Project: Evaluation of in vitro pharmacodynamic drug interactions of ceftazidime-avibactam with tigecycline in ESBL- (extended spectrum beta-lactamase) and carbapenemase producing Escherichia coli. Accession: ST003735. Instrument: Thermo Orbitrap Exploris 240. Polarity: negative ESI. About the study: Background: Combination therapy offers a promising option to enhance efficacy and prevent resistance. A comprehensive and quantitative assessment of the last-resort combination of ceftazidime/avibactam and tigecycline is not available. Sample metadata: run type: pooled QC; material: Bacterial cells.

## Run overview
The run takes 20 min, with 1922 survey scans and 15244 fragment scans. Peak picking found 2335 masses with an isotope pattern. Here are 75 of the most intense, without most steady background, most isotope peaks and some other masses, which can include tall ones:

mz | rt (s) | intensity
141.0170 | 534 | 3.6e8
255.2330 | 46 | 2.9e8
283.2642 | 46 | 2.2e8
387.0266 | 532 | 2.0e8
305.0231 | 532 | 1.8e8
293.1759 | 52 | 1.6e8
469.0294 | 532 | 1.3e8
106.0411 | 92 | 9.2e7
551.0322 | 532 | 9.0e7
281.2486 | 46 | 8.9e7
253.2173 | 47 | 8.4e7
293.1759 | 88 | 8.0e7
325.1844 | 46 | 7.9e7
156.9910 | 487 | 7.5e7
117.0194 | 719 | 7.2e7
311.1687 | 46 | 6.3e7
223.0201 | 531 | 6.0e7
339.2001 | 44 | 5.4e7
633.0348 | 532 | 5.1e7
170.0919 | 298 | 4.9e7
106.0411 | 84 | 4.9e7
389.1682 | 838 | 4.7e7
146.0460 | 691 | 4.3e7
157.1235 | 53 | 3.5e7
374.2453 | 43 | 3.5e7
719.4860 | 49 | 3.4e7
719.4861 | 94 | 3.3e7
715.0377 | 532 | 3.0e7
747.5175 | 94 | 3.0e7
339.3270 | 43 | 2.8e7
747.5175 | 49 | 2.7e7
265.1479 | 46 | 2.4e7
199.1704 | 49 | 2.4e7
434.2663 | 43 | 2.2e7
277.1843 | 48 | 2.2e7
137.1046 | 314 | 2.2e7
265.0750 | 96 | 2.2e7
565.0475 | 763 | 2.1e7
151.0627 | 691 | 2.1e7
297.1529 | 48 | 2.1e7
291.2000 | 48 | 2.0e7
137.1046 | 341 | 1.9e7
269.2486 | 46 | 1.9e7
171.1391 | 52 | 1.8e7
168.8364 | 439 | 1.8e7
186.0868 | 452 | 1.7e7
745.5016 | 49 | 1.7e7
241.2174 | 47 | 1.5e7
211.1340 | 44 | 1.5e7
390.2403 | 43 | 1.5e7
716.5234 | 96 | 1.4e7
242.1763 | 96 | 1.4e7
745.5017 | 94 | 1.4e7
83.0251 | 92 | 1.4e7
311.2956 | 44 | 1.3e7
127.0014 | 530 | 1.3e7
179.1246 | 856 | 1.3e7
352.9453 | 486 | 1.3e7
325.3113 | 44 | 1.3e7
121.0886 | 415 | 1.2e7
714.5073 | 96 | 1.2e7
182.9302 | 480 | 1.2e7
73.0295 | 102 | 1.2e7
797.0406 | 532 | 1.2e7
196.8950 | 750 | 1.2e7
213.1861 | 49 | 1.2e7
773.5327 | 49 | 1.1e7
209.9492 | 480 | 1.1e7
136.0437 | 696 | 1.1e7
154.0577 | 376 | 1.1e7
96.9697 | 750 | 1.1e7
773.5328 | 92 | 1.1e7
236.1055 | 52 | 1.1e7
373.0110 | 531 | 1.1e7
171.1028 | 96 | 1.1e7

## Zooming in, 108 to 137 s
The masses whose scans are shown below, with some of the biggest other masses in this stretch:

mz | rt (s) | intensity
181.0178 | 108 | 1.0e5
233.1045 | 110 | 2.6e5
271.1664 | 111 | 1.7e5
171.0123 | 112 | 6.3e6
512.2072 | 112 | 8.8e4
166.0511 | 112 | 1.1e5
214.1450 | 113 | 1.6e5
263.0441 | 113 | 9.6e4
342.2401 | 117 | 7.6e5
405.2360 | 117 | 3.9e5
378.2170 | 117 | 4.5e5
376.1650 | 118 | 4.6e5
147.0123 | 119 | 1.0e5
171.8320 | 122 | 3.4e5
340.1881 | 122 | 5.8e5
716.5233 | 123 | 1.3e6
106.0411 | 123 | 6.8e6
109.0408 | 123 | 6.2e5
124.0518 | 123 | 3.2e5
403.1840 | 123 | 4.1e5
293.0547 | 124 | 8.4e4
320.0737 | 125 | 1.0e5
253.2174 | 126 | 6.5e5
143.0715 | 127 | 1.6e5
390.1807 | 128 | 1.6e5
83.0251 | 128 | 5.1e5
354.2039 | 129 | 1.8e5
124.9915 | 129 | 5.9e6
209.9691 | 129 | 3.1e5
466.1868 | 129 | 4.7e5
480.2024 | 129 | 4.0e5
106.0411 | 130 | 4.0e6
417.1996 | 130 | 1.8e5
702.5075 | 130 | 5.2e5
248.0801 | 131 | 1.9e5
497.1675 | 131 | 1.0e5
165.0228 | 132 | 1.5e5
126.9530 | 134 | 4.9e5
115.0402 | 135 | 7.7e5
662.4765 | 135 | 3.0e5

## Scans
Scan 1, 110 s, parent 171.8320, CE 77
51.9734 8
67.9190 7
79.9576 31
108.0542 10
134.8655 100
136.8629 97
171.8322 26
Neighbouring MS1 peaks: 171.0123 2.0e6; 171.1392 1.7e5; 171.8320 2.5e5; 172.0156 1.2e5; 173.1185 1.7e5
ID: Reads as inorganic or metal-containing ion.

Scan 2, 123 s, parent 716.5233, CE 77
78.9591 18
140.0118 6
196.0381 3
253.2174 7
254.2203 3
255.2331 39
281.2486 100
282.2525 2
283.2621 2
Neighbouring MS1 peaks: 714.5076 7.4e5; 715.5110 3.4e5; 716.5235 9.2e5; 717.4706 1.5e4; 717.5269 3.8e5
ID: The fragments point to phosphatidylethanolamine: PE 16:0_18:1, C39H76NO8P, [M-H]-. Chain lengths come from the fragments; sn-positions and double-bond positions are open.
Peak formulas, by exact mass:
  m/z 78.9591 O3P-
  m/z 140.0118 C2H7NO4P-
  m/z 253.2174 C16H29O2-
  m/z 255.2331 C16H31O2-
  m/z 281.2486 C18H33O2-

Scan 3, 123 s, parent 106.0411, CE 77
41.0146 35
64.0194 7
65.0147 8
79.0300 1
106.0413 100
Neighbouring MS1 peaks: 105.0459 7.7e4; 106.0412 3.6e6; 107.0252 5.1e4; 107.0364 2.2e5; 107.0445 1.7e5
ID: C5H4N3-; most likely C5H5N3 as [M-H]-. No structure assigned.
Ranked candidates for C5H5N3 [M-H]-:
  5-ethynyl-1H-imidazol-2-amine, C#Cc1cnc(N)[nH]1: 11%
  CC(CC#N)=NC#N (in silico): 4%
  none of these: 85%
Peak formulas, by exact mass:
  m/z 64.0194 C4H2N-
  m/z 65.0147 C3HN2-
  m/z 106.0413 C5H4N3- (precursor)

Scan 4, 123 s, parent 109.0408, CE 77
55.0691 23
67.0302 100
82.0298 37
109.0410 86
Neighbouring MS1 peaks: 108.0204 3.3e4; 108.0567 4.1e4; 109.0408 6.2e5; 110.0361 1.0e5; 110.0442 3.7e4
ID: C5H5N2O-; most likely C5H6N2O as [M-H]-. No structure assigned.
Peak formulas, by exact mass:
  m/z 67.0302 C3H3N2-
  m/z 82.0298 C4H4NO-
  m/z 109.0410 C5H5N2O- (precursor)

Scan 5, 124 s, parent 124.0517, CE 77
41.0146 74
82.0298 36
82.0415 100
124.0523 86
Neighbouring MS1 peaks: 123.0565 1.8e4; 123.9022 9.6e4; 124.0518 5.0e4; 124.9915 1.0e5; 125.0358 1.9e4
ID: Ion formula C5H6N3O-; adduct and structure open.
Peak formulas, by exact mass:
  m/z 82.0298 C4H4NO-
  m/z 82.0415 C3H4N3-
  m/z 124.0523 C5H6N3O- (precursor)

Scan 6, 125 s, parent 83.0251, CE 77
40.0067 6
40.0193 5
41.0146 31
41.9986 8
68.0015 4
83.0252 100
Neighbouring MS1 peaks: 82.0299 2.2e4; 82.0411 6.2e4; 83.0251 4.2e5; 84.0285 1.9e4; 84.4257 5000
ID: C3H3N2O-; most likely C3H4N2O as [M-H]-. No structure assigned.
Ranked candidates for C3H4N2O [M-H]-:
  N-cyanoacetamide, CC(=O)NC#N: 25%
  none of these: 75%
Peak formulas, by exact mass:
  m/z 40.0193 C2H2N-
  m/z 41.9986 CNO-
  m/z 68.0015 C2N2O-•
  m/z 83.0252 C3H3N2O- (precursor)

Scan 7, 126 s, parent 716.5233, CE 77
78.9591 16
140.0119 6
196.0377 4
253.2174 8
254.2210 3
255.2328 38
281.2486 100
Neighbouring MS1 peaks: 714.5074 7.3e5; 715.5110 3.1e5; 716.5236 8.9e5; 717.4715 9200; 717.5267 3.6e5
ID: The fragments point to phosphatidylethanolamine: PE 16:0_18:1, C39H76NO8P, [M-H]-.
Peak formulas, by exact mass:
  m/z 78.9591 O3P-
  m/z 140.0119 C2H7NO4P-
  m/z 253.2174 C16H29O2-
  m/z 255.2328 C16H31O2-
  m/z 281.2486 C18H33O2-

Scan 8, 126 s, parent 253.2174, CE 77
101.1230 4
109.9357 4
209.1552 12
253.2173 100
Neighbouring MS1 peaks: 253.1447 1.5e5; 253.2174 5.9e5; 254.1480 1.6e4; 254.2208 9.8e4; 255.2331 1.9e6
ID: Ion formula C16H29O2-; adduct and structure open. Possibly formed in the source.
Peak formulas, by exact mass:
  m/z 209.1552 C13H21O2-
  m/z 253.2173 C16H29O2- (precursor)

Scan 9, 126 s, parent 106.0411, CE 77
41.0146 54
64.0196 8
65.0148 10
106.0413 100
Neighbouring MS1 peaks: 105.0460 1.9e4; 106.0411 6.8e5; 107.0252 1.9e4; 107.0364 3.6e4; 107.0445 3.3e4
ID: C5H4N3-; most likely C5H5N3 as [M-H]-. No structure assigned.
Ranked candidates for C5H5N3 [M-H]-:
  5-ethynyl-1H-imidazol-2-amine, C#Cc1cnc(N)[nH]1: 11%
  CC(CC#N)=NC#N (in silico): 4%
  none of these: 85%
Peak formulas, by exact mass:
  m/z 64.0196 C4H2N-
  m/z 65.0148 C3HN2-
  m/z 106.0413 C5H4N3- (precursor)

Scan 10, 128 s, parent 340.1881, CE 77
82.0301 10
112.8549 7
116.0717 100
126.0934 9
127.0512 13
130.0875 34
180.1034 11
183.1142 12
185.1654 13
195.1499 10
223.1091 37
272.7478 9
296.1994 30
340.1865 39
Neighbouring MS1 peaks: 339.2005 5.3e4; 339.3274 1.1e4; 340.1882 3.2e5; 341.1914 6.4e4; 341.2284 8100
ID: Ion formula C16H26N3O5-; adduct and structure open.
Peak formulas, by exact mass:
  m/z 82.0301 C4H4NO-
  m/z 116.0717 C5H10NO2-
  m/z 126.0934 C7H12NO-
  m/z 127.0512 C5H7N2O2-
  m/z 130.0875 C6H12NO2-
  m/z 180.1034 C10H14NO2-
  m/z 183.1142 C9H15N2O2-
  m/z 185.1654 C10H21N2O-
  m/z 195.1499 C11H19N2O-
  m/z 223.1091 C11H15N2O3-
  m/z 340.1865 C16H26N3O5- (precursor)

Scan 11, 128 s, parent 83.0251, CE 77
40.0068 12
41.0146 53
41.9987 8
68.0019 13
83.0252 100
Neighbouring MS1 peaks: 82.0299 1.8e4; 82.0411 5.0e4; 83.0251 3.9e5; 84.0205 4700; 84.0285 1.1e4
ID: C3H3N2O-; most likely C3H4N2O as [M-H]-. No structure assigned.
Ranked candidates for C3H4N2O [M-H]-:
  N-cyanoacetamide, CC(=O)NC#N: 43%
  none of these: 57%
Peak formulas, by exact mass:
  m/z 41.9987 CNO-
  m/z 68.0019 C2N2O-•
  m/z 83.0252 C3H3N2O- (precursor)

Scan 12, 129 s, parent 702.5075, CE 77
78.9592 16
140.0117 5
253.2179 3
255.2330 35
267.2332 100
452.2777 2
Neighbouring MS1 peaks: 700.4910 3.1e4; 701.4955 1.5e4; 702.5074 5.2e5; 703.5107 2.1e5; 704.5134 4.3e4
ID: Lipid: PE 16:0_17:1 (C38H74NO8P, [M-H]-). Double-bond positions are not determined.
Peak formulas, by exact mass:
  m/z 78.9592 O3P-
  m/z 140.0117 C2H7NO4P-
  m/z 255.2330 C16H31O2-
  m/z 267.2332 C17H31O2-

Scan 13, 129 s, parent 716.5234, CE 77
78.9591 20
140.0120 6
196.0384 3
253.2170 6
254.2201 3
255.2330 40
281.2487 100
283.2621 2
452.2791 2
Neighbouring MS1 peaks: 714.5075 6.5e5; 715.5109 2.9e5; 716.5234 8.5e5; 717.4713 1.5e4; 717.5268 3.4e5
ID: The fragments point to phosphatidylethanolamine: PE 16:0_18:1, C39H76NO8P, [M-H]-.
Peak formulas, by exact mass:
  m/z 78.9591 O3P-
  m/z 140.0120 C2H7NO4P-
  m/z 253.2170 C16H29O2-
  m/z 255.2330 C16H31O2-
  m/z 281.2487 C18H33O2-

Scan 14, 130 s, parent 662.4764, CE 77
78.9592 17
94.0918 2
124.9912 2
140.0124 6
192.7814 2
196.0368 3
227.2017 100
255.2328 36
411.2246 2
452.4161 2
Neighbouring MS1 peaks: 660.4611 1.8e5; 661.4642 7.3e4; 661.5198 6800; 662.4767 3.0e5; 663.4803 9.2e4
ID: [M-H]- of PE 14:0_16:0, C35H70NO8P (rule-based lipid annotation).
Peak formulas, by exact mass:
  m/z 78.9592 O3P-
  m/z 140.0124 C2H7NO4P-
  m/z 227.2017 C14H27O2-
  m/z 255.2328 C16H31O2-

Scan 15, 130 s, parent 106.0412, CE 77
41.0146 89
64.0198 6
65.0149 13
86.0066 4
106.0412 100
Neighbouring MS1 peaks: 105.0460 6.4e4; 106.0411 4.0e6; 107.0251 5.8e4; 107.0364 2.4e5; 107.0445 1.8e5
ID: C5H4N3-; most likely C5H5N3 as [M-H]-. No structure assigned.
Ranked candidates for C5H5N3 [M-H]-:
  5-ethynyl-1H-imidazol-2-amine, C#Cc1cnc(N)[nH]1: 11%
  CC(CC#N)=NC#N (in silico): 4%
  none of these: 85%
Peak formulas, by exact mass:
  m/z 64.0198 C4H2N-
  m/z 65.0149 C3HN2-
  m/z 106.0412 C5H4N3- (precursor)

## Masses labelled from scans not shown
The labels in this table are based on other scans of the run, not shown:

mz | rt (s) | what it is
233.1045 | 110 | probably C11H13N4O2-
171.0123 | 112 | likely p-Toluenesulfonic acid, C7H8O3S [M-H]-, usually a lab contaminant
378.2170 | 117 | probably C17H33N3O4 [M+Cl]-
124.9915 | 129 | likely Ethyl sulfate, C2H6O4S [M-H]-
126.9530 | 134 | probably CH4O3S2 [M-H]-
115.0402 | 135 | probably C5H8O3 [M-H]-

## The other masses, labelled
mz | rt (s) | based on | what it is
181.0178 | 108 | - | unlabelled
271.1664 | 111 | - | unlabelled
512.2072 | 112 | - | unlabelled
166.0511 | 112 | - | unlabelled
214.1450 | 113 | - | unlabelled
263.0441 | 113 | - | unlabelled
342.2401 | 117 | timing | probably [M-H]- of the molecule that gives 378.2170 (C17H33N3O4)
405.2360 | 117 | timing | probably [M+NO3]- of the molecule that gives 378.2170 (C17H33N3O4)
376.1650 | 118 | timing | probably [M+Cl]- of the molecule that gives 340.1881 (C16H27N3O5)
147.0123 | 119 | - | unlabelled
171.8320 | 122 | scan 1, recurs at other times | probably an inorganic or metal-containing ion (perhaps background, or a peak's tail)
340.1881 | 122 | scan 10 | C16H26N3O5-, which with 376.1650 and 403.1840 fits [M-H]- of C16H27N3O5
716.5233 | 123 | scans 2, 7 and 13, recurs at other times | PE 16:0_18:1, C39H76NO8P [M-H]- (perhaps background, or a peak's tail)
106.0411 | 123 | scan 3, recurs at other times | probably C5H5N3 [M-H]- (perhaps background, or a peak's tail)
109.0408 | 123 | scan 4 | probably C5H6N2O [M-H]-
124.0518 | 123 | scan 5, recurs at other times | C5H6N3O- (perhaps background, or a peak's tail)
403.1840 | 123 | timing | probably [M+NO3]- of the molecule that gives 340.1881 (C16H27N3O5)
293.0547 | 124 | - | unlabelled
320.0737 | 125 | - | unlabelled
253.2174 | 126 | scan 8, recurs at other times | C16H29O2- (perhaps background, or a peak's tail)
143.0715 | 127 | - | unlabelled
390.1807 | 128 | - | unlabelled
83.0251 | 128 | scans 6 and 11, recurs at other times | probably C3H4N2O [M-H]- (perhaps background, or a peak's tail)
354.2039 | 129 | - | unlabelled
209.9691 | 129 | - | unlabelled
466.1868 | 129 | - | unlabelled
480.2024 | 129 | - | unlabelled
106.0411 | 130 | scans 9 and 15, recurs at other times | probably C5H5N3 [M-H]- (perhaps background, or a peak's tail)
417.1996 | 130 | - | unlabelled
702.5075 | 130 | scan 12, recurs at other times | PE 16:0_17:1, C38H74NO8P [M-H]- (perhaps background, or a peak's tail)
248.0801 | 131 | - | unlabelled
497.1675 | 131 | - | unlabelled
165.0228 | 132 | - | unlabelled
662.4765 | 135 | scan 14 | PE 14:0_16:0, C35H70NO8P [M-H]-

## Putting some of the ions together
- At 117 s, 3 masses probably come from one molecule, C17H33N3O4: 378.2170 [M+Cl]-, 342.2401 [M-H]- and 405.2360 [M+NO3]-.
- At 122 s, 3 masses probably come from one molecule, C16H27N3O5: 340.1881 [M-H]-, 376.1650 [M+Cl]- and 403.1840 [M+NO3]-.